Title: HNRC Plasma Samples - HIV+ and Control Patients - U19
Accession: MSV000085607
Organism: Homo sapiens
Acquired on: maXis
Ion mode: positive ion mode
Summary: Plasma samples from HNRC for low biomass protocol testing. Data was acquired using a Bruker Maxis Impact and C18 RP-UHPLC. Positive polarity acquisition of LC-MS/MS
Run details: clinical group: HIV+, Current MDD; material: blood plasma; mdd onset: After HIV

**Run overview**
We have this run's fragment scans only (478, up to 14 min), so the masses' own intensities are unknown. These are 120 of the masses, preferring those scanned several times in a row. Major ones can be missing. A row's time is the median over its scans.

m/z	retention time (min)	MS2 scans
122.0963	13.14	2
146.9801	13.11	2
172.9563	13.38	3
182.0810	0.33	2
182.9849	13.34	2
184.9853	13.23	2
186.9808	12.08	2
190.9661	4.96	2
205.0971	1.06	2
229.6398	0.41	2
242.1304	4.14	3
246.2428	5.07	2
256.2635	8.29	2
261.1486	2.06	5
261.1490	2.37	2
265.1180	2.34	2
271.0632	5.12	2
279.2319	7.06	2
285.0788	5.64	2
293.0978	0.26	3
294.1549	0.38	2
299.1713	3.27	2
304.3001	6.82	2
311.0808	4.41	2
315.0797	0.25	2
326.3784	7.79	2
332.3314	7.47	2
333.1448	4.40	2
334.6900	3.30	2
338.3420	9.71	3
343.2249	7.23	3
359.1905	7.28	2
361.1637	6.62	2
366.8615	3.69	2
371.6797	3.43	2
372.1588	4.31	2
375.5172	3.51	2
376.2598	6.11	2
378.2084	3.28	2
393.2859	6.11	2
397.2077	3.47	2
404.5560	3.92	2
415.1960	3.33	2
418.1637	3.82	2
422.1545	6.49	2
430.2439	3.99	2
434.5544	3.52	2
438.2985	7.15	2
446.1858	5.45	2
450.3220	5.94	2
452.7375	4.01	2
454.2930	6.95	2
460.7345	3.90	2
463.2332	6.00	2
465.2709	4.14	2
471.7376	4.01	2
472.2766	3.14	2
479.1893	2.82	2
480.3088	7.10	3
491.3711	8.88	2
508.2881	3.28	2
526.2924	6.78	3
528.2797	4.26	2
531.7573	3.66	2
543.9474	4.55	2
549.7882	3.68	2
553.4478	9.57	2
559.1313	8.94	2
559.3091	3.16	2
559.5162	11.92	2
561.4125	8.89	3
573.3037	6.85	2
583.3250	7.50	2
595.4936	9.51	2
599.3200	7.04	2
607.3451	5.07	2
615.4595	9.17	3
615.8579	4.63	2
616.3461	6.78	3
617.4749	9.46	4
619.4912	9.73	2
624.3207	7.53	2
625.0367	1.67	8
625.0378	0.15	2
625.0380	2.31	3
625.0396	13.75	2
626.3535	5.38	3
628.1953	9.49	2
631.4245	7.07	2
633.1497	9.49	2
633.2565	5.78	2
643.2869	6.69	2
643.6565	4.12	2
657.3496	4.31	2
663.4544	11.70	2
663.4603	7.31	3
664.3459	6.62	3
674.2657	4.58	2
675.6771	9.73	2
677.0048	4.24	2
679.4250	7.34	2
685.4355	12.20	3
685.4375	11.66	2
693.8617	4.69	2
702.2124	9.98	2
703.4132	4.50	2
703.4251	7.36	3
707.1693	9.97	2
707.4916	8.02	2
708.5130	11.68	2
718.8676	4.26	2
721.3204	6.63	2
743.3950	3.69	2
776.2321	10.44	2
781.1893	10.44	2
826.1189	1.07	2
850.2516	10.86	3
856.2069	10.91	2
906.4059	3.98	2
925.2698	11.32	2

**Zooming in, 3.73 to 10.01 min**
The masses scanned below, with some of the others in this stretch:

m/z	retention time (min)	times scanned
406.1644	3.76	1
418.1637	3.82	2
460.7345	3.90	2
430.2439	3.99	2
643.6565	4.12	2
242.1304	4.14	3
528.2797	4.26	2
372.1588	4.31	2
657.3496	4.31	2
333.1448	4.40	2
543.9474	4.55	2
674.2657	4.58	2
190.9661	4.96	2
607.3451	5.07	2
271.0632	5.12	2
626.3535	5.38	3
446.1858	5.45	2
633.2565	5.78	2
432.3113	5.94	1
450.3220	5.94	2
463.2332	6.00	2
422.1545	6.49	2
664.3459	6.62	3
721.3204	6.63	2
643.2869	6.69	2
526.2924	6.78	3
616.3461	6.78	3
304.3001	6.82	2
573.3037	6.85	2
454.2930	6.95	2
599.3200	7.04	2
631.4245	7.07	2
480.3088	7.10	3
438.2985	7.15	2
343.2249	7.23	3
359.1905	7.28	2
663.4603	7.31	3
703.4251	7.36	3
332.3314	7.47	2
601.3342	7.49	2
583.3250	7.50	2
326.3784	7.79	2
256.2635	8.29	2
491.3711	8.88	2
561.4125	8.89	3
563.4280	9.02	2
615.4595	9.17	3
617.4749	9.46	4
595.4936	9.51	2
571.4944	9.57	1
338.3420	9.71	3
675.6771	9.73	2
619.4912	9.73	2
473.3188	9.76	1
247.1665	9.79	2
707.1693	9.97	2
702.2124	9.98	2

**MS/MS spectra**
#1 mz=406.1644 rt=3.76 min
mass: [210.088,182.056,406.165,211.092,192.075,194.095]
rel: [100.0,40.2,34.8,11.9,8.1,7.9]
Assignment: Best ion formula, uncertain: C19H25ClN5O3+.
Peaks: 182.056 C7H8N3O3+; 194.095 C8H17ClNO2+; 210.088 C9H12N3O3+ (loss of C10H13ClN2); 406.165 precursor

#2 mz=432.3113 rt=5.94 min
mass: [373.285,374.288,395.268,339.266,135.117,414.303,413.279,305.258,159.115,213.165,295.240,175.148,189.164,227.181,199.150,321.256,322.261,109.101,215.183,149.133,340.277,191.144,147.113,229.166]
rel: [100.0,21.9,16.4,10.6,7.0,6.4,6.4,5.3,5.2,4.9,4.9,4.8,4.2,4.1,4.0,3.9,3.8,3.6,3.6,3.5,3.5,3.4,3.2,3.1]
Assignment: Best ion formula, uncertain: C26H42NO4+. Much of the strong signal is not assigned to this ion.

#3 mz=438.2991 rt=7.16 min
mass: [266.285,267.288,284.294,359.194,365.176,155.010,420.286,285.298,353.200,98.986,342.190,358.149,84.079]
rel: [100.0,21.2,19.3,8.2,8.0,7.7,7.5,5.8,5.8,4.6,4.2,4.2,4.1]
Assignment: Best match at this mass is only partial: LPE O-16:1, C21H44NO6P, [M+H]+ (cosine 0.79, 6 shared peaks). Formula candidates: C21H45NO6P+, score 0.67; C28H40NO3+, score 0.30. The first would be C21H44NO6P as [M+H]+. Under C21H45NO6P+: fragment formulas: 420.286 C21H43NO5P+, 284.294 C18H38NO+, 266.285 C18H36N+, 155.010 C3H8O5P+.

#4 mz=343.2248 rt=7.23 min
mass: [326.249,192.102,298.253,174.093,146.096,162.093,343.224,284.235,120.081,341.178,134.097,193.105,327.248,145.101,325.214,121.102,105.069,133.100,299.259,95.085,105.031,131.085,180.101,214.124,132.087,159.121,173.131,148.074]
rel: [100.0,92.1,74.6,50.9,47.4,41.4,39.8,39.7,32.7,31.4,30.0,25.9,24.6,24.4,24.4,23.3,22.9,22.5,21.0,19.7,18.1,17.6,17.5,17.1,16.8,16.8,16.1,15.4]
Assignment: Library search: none. Formula: undetermined. Precursor loses H2O to 325.214. Small ions: 145.101 C11H13+, 134.097 C9H12N+, 121.102 C9H13+, 120.081 C8H10N+, 95.085 C7H11+. Commonly read as 120.081 (phenylalanine immonium), though other structures fit.

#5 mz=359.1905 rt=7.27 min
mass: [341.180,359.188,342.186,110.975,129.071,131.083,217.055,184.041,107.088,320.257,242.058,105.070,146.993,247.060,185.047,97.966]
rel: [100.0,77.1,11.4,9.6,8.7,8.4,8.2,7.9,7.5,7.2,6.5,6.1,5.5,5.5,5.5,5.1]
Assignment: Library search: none. Formula: undetermined. Precursor loses H2O to 341.180. Small ions: 105.070 C8H9+.

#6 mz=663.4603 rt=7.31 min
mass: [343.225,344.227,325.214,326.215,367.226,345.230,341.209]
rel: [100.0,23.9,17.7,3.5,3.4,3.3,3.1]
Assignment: Best ion formula, uncertain: C40H64NaO6+. A better scan would help confirm this.
Peaks: 325.214 C20H30NaO2+; 343.225 C20H32NaO3+

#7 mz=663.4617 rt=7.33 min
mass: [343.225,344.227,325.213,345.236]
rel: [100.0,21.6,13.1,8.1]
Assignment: Best ion formula, uncertain: C40H64NaO6+. A better scan would help confirm this.
Peaks: 325.213 C20H30NaO2+; 343.225 C20H32NaO3+

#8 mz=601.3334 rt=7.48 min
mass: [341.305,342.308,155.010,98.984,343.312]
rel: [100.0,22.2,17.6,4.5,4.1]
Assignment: Likely the lipid LPI 18:0 (C27H53O12P, [M+H]+).
Peaks: 98.984 H4O4P+; 155.010 C3H8O5P+; 341.305 C21H41O3+

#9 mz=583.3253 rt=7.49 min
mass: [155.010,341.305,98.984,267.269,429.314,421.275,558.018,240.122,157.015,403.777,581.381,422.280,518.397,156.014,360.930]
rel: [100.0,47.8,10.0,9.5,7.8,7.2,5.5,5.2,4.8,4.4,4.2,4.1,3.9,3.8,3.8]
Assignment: Likely the lipid LPI 18:0 (C27H53O12P, [M+H-H2O]+).
Peaks: 98.984 H4O4P+; 155.010 C3H8O5P+; 267.269 C18H35O+; 341.305 C21H41O3+; 429.314 C24H46O4P+ (loss of C3H6O7)

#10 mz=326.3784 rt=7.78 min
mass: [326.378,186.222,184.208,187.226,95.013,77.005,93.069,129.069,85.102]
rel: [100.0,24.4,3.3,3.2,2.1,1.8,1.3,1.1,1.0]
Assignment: Ion formula C22H48N+; adduct and structure open. A better scan would help confirm this.
Peaks: 186.222 C12H28N+ (loss of C10H20); 326.378 precursor

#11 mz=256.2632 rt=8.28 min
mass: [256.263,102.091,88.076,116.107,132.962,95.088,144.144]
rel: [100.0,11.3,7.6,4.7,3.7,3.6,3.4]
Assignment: Likely Palmitamide, CCCCCCCCCCCCCCCC(N)=O or a close isomer (C16H33NO, [M+H]+).
Peaks: 88.076 C4H10NO+ (loss of C12H24); 102.091 C5H12NO+ (loss of C11H22); 116.107 C6H14NO+ (loss of C10H20); 256.263 precursor

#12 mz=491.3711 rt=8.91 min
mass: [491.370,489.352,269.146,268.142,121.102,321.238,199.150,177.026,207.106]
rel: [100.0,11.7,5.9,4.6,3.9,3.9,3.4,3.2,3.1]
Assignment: Best ion formula, uncertain: C28H52NaO5+. Another ion of the same compound would help confirm this.

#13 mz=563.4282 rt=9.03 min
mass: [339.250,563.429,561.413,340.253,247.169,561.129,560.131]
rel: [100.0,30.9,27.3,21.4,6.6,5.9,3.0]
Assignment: Likely formula C32H60O6 ([M+Na]+, ion C32H60NaO6+).
Peaks: 247.169 C16H23O2+; 339.250 C18H36NaO4+; 563.429 precursor

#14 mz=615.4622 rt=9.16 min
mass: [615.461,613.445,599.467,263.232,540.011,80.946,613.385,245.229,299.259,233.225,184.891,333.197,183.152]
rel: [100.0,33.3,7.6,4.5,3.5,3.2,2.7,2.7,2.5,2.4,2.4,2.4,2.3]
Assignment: Best ion formula, uncertain: C36H64NaO6+. A better scan would help confirm this.

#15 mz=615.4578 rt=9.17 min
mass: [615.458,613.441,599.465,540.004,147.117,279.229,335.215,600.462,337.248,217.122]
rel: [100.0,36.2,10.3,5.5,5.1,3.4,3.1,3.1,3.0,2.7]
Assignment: Best ion formula, uncertain: C36H64NaO6+. A better scan would help confirm this.

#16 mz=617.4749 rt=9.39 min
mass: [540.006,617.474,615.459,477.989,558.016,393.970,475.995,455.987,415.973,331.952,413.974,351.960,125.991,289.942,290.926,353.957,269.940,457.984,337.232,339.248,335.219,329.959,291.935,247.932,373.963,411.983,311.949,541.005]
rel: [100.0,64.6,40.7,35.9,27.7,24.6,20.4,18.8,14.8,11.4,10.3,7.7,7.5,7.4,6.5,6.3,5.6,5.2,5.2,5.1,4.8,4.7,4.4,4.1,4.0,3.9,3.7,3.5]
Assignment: Best ion formula, uncertain: C36H66NaO6+. A better scan would help confirm this. Much of the strong signal is not assigned to this ion.

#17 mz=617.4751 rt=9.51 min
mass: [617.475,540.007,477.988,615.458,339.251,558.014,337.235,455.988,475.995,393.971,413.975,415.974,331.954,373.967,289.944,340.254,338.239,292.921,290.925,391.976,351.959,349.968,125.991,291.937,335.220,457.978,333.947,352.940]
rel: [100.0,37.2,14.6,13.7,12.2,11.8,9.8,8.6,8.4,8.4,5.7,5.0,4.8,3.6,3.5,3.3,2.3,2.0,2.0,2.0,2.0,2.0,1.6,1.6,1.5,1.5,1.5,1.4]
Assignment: Best ion formula, uncertain: C36H66NaO6+. A better scan would help confirm this.

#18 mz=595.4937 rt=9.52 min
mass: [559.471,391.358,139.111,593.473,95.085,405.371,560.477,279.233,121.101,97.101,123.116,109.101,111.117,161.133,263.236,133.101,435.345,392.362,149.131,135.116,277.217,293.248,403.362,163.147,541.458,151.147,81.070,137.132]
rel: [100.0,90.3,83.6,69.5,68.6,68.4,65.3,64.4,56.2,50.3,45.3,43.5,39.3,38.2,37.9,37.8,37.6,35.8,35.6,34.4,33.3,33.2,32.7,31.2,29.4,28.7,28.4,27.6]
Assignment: Best ion formula, uncertain: C36H67O6+.
Candidates for C36H66O6 [M+H]+, with the chance of each: 13,24-dioxohexatriacontanedioic acid, O=C(O)CCCCCCCCCCCC(=O)CCCCCCCCCCC(=O)CCCCCCCCCCCC(=O)O, p=0.04; CCCCCCC(O)CC=CCCCCCCC(C(=O)O)C(=CCCCCCCCCO)CCCCCCCC(=O)O, p=0.03; something else, p=0.93
Peaks: 81.070 C6H9+; 95.085 C7H11+; 97.101 C7H13+; 109.101 C8H13+; 111.117 C8H15+; 121.101 C9H13+; 133.101 C10H13+; 135.116 C10H15+; 137.132 C10H17+; 139.111 C9H15O+; 151.147 C11H19+; 161.133 C12H17+; 163.147 C12H19+; 263.236 C18H31O+; 277.217 C18H29O2+; 279.233 C18H31O2+; 293.248 C19H33O2+; 391.358 C26H47O2+; 405.371 C27H49O2+ (loss of C9H18O4); 435.345 C27H47O4+ (loss of C9H20O2); 559.471 C36H63O4+ (loss of 2 H2O)

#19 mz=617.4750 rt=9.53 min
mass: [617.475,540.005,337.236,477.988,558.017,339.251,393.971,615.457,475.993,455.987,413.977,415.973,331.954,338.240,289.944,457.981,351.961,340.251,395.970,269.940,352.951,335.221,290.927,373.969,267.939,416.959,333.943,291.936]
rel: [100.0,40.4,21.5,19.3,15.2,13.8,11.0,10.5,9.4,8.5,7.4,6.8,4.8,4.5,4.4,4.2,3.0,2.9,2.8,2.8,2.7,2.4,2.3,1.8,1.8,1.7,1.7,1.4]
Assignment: Best ion formula, uncertain: C36H66NaO6+. A better scan would help confirm this.

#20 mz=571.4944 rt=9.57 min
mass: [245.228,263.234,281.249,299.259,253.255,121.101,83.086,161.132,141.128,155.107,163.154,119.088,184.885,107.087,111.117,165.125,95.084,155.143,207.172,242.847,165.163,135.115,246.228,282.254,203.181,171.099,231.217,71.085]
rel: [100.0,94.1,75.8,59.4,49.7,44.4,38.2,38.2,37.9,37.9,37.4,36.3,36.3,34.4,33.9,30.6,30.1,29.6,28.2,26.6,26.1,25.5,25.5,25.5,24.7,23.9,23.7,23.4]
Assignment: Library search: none. Formula: undetermined. Small ions: 161.132 C12H17+, 155.143 C10H19O+, 155.107 C9H15O2+, 141.128 C9H17O+, 121.101 C9H13+, 111.117 C8H15+, 83.086 C6H11+, 71.085 C5H11+.

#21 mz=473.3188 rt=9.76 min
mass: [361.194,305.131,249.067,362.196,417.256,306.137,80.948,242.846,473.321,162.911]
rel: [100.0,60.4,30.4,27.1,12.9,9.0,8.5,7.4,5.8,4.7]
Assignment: Likely formula C29H45O3P ([M+H]+, ion C29H46O3P+).

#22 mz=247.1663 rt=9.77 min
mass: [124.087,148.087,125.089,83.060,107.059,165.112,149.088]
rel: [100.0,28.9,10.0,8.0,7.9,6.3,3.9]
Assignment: Best ion formula, uncertain: C12H19N6+.
Peaks: 83.060 C4H7N2+ (loss of C8H12N4); 124.087 C6H10N3+ (loss of C6H9N3); 148.087 C8H10N3+ (loss of C4H9N3)

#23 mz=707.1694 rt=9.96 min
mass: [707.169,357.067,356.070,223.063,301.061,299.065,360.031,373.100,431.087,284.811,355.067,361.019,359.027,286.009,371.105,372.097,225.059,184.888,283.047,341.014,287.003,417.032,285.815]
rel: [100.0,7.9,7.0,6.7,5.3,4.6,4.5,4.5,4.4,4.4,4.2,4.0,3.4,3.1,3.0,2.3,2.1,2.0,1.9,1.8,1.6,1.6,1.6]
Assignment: Likely siloxane background ion. A better scan would help confirm this.

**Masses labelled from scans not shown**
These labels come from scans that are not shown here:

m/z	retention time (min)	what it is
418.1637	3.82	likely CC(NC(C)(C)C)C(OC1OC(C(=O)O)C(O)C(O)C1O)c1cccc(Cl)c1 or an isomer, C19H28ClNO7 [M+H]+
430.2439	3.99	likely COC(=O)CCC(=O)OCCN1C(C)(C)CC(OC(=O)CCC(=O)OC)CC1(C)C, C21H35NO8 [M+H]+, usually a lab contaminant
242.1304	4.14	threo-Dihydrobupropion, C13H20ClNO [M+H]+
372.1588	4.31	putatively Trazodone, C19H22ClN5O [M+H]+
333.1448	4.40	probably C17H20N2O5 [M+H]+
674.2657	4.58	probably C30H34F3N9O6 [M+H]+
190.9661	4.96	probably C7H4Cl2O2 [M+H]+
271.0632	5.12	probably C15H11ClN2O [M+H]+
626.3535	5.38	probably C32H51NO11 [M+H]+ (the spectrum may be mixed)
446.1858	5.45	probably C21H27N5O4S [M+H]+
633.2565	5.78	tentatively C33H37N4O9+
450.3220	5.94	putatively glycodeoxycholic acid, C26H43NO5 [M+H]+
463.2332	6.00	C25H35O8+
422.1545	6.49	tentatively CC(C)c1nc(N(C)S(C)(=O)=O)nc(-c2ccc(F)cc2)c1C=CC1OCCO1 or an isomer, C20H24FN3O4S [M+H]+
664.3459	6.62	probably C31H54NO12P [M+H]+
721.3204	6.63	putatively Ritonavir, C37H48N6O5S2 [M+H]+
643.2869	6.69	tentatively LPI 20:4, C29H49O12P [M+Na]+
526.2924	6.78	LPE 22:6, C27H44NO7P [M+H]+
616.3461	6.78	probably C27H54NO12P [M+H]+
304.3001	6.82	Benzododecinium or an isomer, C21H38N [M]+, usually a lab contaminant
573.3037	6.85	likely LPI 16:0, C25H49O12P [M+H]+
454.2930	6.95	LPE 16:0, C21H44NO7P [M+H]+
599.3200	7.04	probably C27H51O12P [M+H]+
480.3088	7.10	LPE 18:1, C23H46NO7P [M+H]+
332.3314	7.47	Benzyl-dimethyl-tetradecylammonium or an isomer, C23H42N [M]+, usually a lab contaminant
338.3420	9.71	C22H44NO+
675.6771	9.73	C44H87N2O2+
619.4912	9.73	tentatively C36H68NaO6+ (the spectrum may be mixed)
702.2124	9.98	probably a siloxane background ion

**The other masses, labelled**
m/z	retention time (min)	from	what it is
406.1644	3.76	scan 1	tentatively C19H25ClN5O3+
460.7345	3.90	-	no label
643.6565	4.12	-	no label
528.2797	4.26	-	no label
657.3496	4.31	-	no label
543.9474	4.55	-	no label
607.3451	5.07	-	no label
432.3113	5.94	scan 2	tentatively C26H42NO4+ (the spectrum may be mixed)
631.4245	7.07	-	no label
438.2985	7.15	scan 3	no label
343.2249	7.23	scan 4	no label
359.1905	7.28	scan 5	no label
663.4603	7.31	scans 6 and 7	tentatively C40H64NaO6+
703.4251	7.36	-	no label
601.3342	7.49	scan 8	likely LPI 18:0, C27H53O12P [M+H]+
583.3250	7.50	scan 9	likely LPI 18:0, C27H53O12P [M+H-H2O]+
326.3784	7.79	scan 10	probably C22H48N+
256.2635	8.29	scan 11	likely Palmitamide or an isomer, C16H33NO [M+H]+, usually a lab contaminant
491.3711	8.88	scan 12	tentatively C28H52NaO5+
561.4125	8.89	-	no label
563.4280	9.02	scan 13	probably C32H60O6 [M+Na]+
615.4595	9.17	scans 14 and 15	tentatively C36H64NaO6+
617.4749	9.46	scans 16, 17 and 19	tentatively C36H66NaO6+ (the spectrum may be mixed)
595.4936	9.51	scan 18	tentatively C36H67O6+
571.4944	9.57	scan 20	no label
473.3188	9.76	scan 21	probably C29H45O3P [M+H]+
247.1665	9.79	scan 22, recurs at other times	tentatively C12H19N6+ (perhaps background, or a peak's tail)
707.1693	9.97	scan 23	probably a siloxane background ion